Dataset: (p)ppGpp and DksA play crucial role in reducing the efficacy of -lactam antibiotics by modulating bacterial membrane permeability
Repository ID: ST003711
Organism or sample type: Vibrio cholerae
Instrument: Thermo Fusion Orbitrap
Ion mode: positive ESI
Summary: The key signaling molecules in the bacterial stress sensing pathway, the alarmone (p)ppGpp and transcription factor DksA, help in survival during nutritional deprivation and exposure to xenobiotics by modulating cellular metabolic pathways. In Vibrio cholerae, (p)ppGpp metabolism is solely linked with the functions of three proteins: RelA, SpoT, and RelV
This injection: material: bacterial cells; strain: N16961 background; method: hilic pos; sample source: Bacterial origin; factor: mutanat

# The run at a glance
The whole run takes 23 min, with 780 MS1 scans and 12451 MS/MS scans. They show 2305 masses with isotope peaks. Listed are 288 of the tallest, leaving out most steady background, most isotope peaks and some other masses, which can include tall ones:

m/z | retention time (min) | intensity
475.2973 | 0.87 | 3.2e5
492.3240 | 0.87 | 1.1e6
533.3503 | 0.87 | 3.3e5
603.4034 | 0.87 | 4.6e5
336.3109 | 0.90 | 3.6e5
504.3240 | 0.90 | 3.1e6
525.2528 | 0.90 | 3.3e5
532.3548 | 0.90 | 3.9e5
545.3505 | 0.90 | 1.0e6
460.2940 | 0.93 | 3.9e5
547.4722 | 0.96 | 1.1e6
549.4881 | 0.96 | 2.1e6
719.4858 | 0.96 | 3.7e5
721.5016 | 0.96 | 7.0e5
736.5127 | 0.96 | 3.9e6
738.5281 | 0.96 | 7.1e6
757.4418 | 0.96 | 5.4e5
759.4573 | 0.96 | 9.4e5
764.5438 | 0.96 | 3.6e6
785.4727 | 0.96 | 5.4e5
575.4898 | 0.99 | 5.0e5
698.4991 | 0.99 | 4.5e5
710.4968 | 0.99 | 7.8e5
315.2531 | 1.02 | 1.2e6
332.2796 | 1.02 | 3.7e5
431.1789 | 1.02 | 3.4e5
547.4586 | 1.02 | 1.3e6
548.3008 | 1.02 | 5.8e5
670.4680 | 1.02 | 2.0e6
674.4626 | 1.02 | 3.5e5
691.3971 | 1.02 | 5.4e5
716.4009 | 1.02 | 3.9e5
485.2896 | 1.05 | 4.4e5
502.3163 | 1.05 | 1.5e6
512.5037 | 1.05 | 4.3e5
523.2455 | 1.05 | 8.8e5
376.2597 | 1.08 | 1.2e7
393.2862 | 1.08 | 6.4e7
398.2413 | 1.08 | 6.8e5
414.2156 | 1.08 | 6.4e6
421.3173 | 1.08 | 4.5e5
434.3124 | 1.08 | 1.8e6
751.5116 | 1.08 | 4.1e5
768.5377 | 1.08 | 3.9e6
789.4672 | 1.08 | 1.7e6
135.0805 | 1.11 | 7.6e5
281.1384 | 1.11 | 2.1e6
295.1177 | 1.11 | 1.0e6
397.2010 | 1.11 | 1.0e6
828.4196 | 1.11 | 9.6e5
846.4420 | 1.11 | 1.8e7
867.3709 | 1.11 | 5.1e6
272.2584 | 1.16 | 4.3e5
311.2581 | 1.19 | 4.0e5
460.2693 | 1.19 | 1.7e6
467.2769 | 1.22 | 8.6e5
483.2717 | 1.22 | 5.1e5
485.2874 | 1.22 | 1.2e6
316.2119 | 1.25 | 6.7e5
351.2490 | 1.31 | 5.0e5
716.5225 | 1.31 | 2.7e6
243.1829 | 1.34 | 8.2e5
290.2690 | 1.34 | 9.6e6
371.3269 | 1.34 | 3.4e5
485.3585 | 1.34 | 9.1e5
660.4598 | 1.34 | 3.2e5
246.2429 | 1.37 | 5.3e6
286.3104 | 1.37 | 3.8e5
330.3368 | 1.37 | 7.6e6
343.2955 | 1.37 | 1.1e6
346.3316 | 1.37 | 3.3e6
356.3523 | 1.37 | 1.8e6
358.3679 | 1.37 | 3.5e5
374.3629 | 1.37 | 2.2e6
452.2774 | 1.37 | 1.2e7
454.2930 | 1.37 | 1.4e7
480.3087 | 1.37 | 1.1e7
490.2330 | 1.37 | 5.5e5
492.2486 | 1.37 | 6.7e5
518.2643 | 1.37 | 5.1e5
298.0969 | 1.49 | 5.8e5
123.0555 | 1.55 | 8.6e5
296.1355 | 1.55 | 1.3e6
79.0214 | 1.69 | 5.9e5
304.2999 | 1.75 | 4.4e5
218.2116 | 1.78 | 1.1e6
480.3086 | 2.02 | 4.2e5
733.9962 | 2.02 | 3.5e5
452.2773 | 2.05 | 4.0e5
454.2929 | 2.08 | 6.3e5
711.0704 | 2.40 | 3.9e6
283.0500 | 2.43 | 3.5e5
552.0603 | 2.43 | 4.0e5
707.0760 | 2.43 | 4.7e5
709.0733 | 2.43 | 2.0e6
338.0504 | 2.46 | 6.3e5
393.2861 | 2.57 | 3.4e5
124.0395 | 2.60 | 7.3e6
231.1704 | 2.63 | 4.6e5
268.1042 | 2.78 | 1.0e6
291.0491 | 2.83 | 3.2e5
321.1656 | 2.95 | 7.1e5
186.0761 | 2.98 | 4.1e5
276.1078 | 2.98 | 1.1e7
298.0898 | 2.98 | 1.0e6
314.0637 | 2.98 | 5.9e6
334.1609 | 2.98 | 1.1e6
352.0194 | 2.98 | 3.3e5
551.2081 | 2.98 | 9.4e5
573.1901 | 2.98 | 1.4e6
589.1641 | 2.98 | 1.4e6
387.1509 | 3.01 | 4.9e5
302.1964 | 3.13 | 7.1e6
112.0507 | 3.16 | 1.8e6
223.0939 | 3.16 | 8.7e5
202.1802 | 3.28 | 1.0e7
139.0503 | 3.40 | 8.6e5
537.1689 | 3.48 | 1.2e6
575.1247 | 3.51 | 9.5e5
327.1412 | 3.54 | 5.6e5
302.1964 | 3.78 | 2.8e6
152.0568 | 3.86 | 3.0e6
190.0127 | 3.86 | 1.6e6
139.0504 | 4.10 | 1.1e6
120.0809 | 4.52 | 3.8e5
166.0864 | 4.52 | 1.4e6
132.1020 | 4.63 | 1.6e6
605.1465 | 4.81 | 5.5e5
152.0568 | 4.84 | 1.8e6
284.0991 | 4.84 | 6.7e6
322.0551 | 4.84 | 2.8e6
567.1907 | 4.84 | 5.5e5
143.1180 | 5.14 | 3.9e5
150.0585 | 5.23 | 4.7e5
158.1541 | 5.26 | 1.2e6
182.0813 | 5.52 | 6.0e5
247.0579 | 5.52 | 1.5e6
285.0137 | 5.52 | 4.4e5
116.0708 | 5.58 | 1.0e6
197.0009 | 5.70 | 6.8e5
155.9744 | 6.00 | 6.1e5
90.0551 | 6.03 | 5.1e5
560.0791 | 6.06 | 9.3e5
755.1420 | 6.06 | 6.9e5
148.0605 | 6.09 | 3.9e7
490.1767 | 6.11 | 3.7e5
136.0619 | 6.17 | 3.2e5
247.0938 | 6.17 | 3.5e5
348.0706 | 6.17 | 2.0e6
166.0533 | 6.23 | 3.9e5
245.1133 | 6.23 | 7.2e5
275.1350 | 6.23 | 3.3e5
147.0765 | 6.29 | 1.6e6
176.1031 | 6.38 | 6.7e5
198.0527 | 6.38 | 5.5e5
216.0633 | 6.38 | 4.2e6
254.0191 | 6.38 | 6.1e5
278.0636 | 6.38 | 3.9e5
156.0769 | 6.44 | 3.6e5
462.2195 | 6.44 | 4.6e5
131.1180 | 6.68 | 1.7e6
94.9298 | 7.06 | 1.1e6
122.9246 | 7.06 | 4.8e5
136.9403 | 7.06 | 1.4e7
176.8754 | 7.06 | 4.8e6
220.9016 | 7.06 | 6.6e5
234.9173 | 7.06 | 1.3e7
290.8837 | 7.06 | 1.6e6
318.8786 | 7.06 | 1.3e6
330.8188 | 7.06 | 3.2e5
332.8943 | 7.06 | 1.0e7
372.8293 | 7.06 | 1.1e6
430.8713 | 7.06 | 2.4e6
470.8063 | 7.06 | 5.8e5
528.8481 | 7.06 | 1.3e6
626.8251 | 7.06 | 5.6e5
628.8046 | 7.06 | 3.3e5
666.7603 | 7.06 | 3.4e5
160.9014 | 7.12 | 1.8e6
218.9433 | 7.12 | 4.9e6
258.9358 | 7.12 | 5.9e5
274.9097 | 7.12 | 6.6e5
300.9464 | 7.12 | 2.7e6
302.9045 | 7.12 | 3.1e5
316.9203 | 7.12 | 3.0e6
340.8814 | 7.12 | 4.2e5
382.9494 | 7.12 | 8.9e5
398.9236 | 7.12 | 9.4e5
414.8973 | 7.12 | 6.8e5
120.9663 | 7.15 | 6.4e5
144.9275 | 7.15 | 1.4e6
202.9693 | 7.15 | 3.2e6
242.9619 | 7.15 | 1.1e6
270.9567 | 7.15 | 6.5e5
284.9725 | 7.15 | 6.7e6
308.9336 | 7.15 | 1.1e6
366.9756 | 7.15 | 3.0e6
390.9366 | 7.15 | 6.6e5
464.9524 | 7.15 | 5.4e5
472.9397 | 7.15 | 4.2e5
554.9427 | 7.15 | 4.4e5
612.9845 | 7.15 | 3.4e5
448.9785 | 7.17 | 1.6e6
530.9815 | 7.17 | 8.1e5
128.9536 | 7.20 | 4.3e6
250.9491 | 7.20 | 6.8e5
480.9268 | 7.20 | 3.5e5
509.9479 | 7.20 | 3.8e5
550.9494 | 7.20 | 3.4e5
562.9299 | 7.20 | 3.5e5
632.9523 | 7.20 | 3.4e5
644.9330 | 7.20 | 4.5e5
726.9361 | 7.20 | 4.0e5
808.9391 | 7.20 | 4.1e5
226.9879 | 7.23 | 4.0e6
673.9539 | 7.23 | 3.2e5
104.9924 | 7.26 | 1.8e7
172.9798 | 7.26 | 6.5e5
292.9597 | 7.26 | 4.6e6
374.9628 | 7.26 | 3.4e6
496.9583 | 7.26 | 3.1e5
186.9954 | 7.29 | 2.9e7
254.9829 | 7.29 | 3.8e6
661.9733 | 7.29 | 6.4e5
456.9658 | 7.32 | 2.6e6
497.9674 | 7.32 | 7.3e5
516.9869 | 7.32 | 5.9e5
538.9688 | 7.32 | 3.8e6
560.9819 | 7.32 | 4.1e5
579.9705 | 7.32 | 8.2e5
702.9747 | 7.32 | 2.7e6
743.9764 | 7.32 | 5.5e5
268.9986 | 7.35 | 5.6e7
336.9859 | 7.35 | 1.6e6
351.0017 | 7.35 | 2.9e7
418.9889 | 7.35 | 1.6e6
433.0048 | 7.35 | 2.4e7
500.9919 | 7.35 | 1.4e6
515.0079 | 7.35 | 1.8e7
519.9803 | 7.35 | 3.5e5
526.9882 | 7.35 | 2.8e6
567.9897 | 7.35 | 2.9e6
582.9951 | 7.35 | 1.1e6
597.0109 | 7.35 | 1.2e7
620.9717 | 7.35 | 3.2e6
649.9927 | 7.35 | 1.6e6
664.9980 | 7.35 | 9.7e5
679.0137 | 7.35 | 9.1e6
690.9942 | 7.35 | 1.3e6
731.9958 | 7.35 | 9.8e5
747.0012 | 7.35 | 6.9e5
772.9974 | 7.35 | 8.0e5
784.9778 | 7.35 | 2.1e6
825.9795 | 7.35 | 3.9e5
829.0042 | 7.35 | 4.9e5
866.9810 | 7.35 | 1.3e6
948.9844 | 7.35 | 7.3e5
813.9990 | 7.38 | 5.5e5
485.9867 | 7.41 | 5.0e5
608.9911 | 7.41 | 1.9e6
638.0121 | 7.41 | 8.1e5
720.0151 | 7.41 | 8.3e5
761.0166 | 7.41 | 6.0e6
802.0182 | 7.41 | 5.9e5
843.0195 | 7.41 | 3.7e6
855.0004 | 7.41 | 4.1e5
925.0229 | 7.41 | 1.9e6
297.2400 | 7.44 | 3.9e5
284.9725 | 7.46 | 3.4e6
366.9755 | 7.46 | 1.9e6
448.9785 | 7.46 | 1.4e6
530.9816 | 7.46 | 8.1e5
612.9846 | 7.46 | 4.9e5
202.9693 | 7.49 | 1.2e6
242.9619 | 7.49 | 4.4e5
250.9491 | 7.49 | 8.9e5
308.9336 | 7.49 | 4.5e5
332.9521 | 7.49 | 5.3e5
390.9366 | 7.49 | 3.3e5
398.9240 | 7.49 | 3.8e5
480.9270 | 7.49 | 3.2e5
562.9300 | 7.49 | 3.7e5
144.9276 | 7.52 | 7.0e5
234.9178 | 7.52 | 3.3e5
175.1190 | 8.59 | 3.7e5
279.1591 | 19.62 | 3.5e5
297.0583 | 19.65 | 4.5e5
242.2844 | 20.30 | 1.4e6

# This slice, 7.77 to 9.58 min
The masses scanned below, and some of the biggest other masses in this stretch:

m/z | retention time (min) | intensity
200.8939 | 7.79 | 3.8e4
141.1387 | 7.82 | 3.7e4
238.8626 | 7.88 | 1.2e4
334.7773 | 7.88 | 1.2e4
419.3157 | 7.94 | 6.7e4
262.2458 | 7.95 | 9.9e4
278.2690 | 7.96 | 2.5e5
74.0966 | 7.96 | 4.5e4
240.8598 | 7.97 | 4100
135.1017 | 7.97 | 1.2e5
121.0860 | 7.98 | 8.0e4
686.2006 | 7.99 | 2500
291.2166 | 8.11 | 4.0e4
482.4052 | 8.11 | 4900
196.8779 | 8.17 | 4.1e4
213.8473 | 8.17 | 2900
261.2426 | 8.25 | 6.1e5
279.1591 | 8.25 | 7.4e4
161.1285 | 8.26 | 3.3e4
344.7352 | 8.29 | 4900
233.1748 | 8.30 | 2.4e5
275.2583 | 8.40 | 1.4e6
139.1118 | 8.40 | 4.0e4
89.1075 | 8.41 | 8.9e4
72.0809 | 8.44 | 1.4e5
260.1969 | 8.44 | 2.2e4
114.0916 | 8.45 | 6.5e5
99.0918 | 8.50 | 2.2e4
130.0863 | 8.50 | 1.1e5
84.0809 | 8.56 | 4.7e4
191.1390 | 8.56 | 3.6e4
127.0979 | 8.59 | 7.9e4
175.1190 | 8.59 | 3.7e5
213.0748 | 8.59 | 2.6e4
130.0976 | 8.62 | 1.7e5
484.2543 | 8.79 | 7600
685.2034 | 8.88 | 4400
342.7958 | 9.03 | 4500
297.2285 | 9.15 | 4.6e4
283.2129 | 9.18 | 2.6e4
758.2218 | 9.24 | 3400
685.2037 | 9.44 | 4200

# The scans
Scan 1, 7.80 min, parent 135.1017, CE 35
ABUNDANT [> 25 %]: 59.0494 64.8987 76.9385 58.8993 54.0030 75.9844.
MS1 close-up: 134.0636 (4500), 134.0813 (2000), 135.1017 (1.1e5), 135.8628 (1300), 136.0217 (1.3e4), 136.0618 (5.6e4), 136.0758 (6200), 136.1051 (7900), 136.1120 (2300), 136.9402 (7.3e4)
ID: Ion C6H15O3+, likely [M+H]+ of C6H14O3; structure open. Much of the strong signal is not assigned to this ion.

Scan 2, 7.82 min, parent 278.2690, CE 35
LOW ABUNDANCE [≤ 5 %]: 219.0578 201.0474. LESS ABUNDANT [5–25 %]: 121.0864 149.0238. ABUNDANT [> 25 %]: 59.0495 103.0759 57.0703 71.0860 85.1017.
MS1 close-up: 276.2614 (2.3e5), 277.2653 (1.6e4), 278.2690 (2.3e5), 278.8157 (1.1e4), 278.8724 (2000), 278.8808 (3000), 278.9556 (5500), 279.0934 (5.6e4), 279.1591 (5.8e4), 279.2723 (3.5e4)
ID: Tentatively 1-[2-(2-methoxyethoxy)ethoxy]decane, CCCCCCCCCCOCCOCCOC or a related isomer (C15H32O3, [M+NH4]+).
Fragment ions:
  121.0864: C5H13O3+
  103.0759: C5H11O2+
  85.1017: C6H13+
  71.0860: C5H11+
  59.0495: C3H7O+
  57.0703: C4H9+

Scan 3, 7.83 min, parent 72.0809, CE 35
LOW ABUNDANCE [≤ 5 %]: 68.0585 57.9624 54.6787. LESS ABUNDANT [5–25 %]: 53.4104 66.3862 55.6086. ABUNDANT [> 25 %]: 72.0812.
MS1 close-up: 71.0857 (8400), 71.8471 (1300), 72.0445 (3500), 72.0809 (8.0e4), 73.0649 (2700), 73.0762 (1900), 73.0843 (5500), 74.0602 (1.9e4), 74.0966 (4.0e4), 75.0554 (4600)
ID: Composition C4H10N+; not identified further. A better scan would help confirm this.

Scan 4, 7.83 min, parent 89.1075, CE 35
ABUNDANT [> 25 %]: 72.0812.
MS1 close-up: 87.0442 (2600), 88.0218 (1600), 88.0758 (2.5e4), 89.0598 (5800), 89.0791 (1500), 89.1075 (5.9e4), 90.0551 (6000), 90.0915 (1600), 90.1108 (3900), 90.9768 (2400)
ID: Ion C4H13N2+, likely [M+H]+ of C4H12N2; structure open. A better scan would help confirm this.
Fragment ions:
  72.0812: C4H10N+ loss of NH3

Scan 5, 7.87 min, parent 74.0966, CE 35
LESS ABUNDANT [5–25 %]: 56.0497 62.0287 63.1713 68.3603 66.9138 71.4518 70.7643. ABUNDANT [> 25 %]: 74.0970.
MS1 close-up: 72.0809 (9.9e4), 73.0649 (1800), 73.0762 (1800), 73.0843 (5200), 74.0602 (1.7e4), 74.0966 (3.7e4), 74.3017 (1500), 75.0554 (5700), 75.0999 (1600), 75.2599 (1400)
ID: Ion formula probably C4H12N+.

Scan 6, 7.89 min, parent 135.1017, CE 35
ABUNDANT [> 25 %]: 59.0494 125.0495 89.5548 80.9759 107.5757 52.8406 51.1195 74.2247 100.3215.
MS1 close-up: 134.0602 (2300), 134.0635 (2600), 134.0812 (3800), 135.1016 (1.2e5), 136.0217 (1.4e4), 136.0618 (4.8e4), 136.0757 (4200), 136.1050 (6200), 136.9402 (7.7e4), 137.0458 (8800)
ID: Ion C6H15O3+, likely [M+H]+ of C6H14O3; structure open. Much of the strong signal is not assigned to this ion.

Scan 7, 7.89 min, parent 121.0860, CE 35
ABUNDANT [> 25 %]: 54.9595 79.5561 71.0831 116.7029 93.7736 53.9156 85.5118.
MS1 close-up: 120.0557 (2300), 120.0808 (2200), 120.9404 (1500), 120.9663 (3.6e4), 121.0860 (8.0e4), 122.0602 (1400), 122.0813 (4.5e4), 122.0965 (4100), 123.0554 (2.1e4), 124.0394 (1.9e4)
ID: Ion formula probably C5H13O3+. Much of the strong signal is not assigned to this ion.

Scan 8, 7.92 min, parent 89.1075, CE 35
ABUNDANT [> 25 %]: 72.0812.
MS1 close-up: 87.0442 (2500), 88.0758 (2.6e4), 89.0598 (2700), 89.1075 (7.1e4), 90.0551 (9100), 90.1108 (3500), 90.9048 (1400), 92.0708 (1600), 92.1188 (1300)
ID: [M+H]+ of C4H12N2, probably Putrescine, NCCCCN. Class: Organonitrogen compounds. A better scan would help confirm this.
Fragment ions:
  72.0812: C4H10N+ loss of NH3
Ranked candidates for C4H12N2 [M+H]+:
  Putrescine, NCCCCN 0.89
  other 0.11

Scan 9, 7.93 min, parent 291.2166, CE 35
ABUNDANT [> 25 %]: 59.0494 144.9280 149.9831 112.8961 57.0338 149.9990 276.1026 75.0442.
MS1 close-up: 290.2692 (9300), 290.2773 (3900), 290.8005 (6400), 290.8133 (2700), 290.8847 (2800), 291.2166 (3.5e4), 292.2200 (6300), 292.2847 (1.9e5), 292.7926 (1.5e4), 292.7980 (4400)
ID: Ion formula probably C15H31O5+. A better scan would help confirm this. Much of the strong signal is not assigned to this ion.

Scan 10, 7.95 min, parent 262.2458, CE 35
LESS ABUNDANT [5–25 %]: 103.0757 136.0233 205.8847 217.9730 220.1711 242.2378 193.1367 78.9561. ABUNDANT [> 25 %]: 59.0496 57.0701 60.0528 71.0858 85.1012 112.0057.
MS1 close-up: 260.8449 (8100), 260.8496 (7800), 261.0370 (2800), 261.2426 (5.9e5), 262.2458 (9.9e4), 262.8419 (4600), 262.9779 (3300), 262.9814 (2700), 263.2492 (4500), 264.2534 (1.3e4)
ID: Ion C15H33O3+, likely [M+H]+ of C15H32O3; structure open. The selected precursor is its M+1 isotope peak.

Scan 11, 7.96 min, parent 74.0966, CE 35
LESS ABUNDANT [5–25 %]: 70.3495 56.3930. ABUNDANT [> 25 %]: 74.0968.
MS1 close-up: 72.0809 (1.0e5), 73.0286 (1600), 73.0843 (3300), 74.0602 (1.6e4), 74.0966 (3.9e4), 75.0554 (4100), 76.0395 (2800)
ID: Ion formula probably C4H12N+. A better scan would help confirm this.

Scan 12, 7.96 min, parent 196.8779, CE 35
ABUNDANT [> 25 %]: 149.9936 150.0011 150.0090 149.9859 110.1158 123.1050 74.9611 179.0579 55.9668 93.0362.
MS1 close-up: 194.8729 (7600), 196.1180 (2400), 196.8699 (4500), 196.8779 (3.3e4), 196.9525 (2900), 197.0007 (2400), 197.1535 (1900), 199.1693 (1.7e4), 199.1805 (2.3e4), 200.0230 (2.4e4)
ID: Likely inorganic or metal-containing ion. A better scan would help confirm this.

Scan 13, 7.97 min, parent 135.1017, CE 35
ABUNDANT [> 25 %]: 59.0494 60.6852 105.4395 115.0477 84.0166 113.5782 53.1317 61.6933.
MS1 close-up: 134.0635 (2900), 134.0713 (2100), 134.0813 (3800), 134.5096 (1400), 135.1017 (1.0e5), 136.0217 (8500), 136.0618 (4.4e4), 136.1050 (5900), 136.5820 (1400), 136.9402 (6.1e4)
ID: Ion C6H15O3+, likely [M+H]+ of C6H14O3; structure open. Much of the strong signal is not assigned to this ion.

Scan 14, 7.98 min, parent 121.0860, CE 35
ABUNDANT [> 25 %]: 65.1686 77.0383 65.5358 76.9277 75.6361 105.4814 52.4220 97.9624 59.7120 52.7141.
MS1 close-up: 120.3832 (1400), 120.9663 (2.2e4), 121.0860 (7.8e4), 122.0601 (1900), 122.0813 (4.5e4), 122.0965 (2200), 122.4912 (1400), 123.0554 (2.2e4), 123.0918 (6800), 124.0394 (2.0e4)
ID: Ion formula probably C5H13O3+. Much of the strong signal is not assigned to this ion.

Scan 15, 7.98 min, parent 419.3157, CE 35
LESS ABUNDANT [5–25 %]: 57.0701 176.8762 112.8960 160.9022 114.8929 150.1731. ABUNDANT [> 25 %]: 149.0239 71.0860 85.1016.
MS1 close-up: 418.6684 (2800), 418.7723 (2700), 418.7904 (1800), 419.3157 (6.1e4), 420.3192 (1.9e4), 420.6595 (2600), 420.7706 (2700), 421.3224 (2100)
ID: Formula candidates: C26H43O4+ 0.80. If C26H43O4+: peaks explained: 149.0239 C8H5O3+, 85.1016 C6H13+, 71.0860 C5H11+, 57.0701 C4H9+. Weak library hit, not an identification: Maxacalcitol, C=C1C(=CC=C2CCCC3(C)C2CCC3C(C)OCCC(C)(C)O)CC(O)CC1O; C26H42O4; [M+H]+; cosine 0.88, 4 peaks.

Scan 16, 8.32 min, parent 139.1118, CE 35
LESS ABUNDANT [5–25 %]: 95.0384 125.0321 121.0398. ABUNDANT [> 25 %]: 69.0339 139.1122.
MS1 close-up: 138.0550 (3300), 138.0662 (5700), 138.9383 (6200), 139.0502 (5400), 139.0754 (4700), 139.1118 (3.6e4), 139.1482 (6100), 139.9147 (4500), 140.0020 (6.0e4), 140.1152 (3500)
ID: Composition C9H15O+; not identified further.
Fragment ions:
  139.1122: precursor
  69.0339: C4H5O+ loss of C5H10
Ranked candidates for C9H14O [M+H]+:
  Isophorone, CC1=CC(=O)CC(C)(C)C1 0.34
  other 0.66

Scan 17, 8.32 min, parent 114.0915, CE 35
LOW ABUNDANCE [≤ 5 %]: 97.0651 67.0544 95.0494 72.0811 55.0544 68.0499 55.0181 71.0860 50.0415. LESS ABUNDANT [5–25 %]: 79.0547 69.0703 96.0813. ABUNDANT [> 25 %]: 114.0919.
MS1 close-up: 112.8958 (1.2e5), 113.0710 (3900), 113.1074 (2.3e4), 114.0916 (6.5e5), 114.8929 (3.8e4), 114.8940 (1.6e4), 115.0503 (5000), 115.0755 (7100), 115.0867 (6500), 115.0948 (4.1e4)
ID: Composition C6H12NO+; not identified further.
Fragment ions:
  114.0919: precursor
  97.0651: C6H9O+ loss of NH3
  96.0813: C6H10N+ loss of H2O
  79.0547: C6H7+ loss of H2O + NH3
  72.0811: C4H10N+ loss of C2H2O
  71.0860: C5H11+ loss of HNCO
  69.0703: C5H9+ loss of CH3NO
  68.0499: C4H6N+ loss of C2H6O
  67.0544: C5H7+ loss of CH5NO
  55.0544: C4H7+ loss of C2H5NO
  55.0181: C3H3O+ loss of C3H9N

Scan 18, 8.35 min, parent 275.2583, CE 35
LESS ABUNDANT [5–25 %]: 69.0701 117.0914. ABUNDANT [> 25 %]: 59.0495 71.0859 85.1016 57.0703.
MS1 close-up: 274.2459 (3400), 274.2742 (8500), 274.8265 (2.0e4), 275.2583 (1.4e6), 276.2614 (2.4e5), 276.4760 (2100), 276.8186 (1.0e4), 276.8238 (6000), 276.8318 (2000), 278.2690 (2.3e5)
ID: Ion C16H35O3+, likely [M+H]+ of C16H34O3; structure open.
Fragment ions:
  117.0914: C6H13O2+
  85.1016: C6H13+
  71.0859: C5H11+
  69.0701: C5H9+
  59.0495: C3H7O+
  57.0703: C4H9+
Ranked candidates for C16H34O3 [M+H]+:
  1-(1-decoxypropan-2-yloxy)propan-2-ol, CCCCCCCCCCOCC(C)OCC(C)O 0.11
  CC(C)CCCC(C)CCOCC(C)OCC(C)O (in silico) 0.08
  other 0.81

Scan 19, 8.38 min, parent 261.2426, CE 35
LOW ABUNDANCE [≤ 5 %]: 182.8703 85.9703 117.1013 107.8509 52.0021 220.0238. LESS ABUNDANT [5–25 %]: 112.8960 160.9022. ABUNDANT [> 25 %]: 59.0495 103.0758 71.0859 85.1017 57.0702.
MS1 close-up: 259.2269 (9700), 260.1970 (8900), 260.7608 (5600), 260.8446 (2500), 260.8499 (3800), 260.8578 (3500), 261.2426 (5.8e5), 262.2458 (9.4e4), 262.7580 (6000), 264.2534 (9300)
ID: Ion C15H33O3+, likely [M+H]+ of C15H32O3; structure open. Class: Organooxygen compounds.
Fragment ions:
  103.0758: C5H11O2+
  85.1017: C6H13+
  71.0859: C5H11+
  59.0495: C3H7O+
  57.0702: C4H9+
Ranked candidates for C15H32O3 [M+H]+:
  1-[2-(2-methoxyethoxy)ethoxy]decane, CCCCCCCCCCOCCOCCOC 0.45
  other 0.55

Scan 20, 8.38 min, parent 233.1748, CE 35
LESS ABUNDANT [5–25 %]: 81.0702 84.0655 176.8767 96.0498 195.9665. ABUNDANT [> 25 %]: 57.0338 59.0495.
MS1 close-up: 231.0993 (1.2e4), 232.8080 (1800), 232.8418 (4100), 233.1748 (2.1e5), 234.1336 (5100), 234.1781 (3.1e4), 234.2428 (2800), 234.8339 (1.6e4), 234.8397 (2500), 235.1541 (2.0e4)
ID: Composition C12H25O4+; not identified further.
Fragment ions:
  81.0702: C6H9+
  59.0495: C3H7O+
  57.0338: C3H5O+
Ranked candidates:
  C=CCOCC(C)OCC(C)OCC(C)O as [M+H]+ 0.05
  Tetrapropylene glycol, CC(O)COC(C)COC(C)COC(C)CO as [M+H-H2O]+ 0.05
  other 0.90

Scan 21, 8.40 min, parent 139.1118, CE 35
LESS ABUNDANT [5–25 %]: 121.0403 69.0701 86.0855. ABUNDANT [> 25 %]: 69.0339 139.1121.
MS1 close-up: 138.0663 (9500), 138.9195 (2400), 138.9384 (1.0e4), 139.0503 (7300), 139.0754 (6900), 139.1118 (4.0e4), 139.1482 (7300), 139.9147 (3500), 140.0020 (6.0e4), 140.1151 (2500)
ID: Composition C9H15O+; not identified further.
Fragment ions:
  139.1121: precursor
  69.0701: C5H9+ loss of C4H6O
  69.0339: C4H5O+ loss of C5H10
Ranked candidates for C9H14O [M+H]+:
  5-methylocta-2,6-dien-4-one, CC=CC(=O)C(C)C=CC 0.07
  2,3-dimethylhepta-1,5-dien-4-one, C=C(C)C(C)C(=O)C=CC 0.03
  other 0.90

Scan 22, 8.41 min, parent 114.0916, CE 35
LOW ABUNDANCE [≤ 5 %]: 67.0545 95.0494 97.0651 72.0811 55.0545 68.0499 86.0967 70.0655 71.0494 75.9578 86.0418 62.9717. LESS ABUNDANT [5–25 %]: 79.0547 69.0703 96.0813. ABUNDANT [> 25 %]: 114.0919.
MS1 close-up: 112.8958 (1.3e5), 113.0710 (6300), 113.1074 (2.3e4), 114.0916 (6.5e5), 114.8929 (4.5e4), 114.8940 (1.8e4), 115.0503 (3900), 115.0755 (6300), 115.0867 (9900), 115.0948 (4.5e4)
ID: Composition C6H12NO+; not identified further.
Fragment ions:
  114.0919: precursor
  97.0651: C6H9O+ loss of NH3
  96.0813: C6H10N+ loss of H2O
  86.0967: C5H12N+ loss of CO
  79.0547: C6H7+ loss of H2O + NH3
  72.0811: C4H10N+ loss of C2H2O
  71.0494: C4H7O+ loss of C2H5N
  70.0655: C4H8N+ loss of C2H4O
  69.0703: C5H9+ loss of CH3NO
  68.0499: C4H6N+ loss of C2H6O
  67.0545: C5H7+ loss of CH5NO
  55.0545: C4H7+ loss of C2H5NO

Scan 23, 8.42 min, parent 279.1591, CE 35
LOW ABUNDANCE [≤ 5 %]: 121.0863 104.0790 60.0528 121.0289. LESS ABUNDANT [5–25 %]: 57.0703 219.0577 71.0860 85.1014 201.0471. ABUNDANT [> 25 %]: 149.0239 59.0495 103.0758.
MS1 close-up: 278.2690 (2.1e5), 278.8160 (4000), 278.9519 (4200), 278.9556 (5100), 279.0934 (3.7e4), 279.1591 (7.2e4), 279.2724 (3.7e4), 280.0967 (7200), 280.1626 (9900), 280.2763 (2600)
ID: Composition C16H23O4+; not identified further.
Fragment ions:
  149.0239: C8H5O3+
  121.0863: C5H13O3+
  103.0758: C5H11O2+
  85.1014: C6H13+
  71.0860: C5H11+
  59.0495: C3H7O+
  57.0703: C4H9+
Ranked candidates for C16H22O4 [M+H]+:
  Octyl hydrogen phthalate, CCCCCCCCOC(=O)c1ccccc1C(=O)O 0.20
  Diisobutyl phthalate, CC(C)COC(=O)c1ccccc1C(=O)OCC(C)C 0.07
  Dibutyl phthalate, CCCCOC(=O)c1ccccc1C(=O)OCCCC 0.06
  other 0.67

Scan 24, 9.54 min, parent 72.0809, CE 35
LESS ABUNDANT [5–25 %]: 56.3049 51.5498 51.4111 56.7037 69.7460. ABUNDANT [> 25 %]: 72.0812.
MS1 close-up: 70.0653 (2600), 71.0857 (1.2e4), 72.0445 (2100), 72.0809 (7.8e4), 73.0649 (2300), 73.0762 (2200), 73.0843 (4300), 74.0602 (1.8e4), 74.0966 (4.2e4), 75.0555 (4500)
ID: This mass peaks at the same time as that of scan 8, and together they fit one molecule, C4H12N2, as [M+H]+ there and [M+H-NH3]+ here. The ion is then C4H10N+.

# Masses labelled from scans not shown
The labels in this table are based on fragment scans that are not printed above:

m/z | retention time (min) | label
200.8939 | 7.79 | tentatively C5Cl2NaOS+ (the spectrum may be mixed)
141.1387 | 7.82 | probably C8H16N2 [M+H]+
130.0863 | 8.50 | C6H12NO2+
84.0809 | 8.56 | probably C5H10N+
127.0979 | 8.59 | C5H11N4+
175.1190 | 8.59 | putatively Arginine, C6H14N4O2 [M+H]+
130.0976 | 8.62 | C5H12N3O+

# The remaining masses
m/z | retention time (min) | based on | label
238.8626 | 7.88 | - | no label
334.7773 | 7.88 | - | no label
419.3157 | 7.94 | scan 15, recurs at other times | no label (perhaps background, or a peak's tail)
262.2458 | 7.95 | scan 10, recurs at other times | perhaps an isotope peak of C15H33O3+ (perhaps background, or a peak's tail)
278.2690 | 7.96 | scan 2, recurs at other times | tentatively 1-[2-(2-methoxyethoxy)ethoxy]decane or an isomer, C15H32O3 [M+NH4]+, usually a lab contaminant (perhaps background, or a peak's tail)
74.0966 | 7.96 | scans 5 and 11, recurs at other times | tentatively C4H12N+ (perhaps background, or a peak's tail)
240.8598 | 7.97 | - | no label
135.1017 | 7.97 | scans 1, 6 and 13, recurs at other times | probably C6H14O3 [M+H]+ (the spectrum may be mixed) (perhaps background, or a peak's tail)
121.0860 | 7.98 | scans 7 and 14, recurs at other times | tentatively C5H13O3+ (the spectrum may be mixed) (perhaps background, or a peak's tail)
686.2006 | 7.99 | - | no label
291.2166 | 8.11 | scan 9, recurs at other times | tentatively C15H31O5+ (the spectrum may be mixed) (perhaps background, or a peak's tail)
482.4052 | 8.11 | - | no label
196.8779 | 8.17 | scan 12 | probably an inorganic or metal-containing ion
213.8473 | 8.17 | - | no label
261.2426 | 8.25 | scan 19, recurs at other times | probably C15H32O3 [M+H]+ (perhaps background, or a peak's tail)
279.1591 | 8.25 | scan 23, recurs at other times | C16H23O4+ (perhaps background, or a peak's tail)
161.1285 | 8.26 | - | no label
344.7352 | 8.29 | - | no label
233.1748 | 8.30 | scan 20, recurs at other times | C12H25O4+ (perhaps background, or a peak's tail)
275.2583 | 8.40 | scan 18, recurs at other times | probably C16H34O3 [M+H]+ (perhaps background, or a peak's tail)
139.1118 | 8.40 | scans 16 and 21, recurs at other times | C9H15O+ (perhaps background, or a peak's tail)
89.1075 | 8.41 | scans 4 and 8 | likely Putrescine, C4H12N2 [M+H]+
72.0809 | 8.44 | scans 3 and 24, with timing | probably [M+H-NH3]+ of the molecule that gives 89.1075 (likely Putrescine)
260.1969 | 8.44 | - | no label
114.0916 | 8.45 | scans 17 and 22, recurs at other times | C6H12NO+ (perhaps background, or a peak's tail)
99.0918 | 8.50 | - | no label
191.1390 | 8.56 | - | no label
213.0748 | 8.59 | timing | probably [M+K]+ of the molecule that gives 175.1190 (putatively Arginine)
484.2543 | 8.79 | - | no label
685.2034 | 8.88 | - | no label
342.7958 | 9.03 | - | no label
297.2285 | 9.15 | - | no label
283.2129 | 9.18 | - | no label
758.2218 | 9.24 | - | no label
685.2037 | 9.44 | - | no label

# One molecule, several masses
- At 8.41 min, 2 masses probably come from one molecule, likely Putrescine (C4H12N2): 89.1075 [M+H]+ and 72.0809 [M+H-NH3]+.
- At 8.59 min, 2 masses probably come from one molecule, putatively Arginine (C6H14N4O2): 175.1190 [M+H]+ and 213.0748 [M+K]+.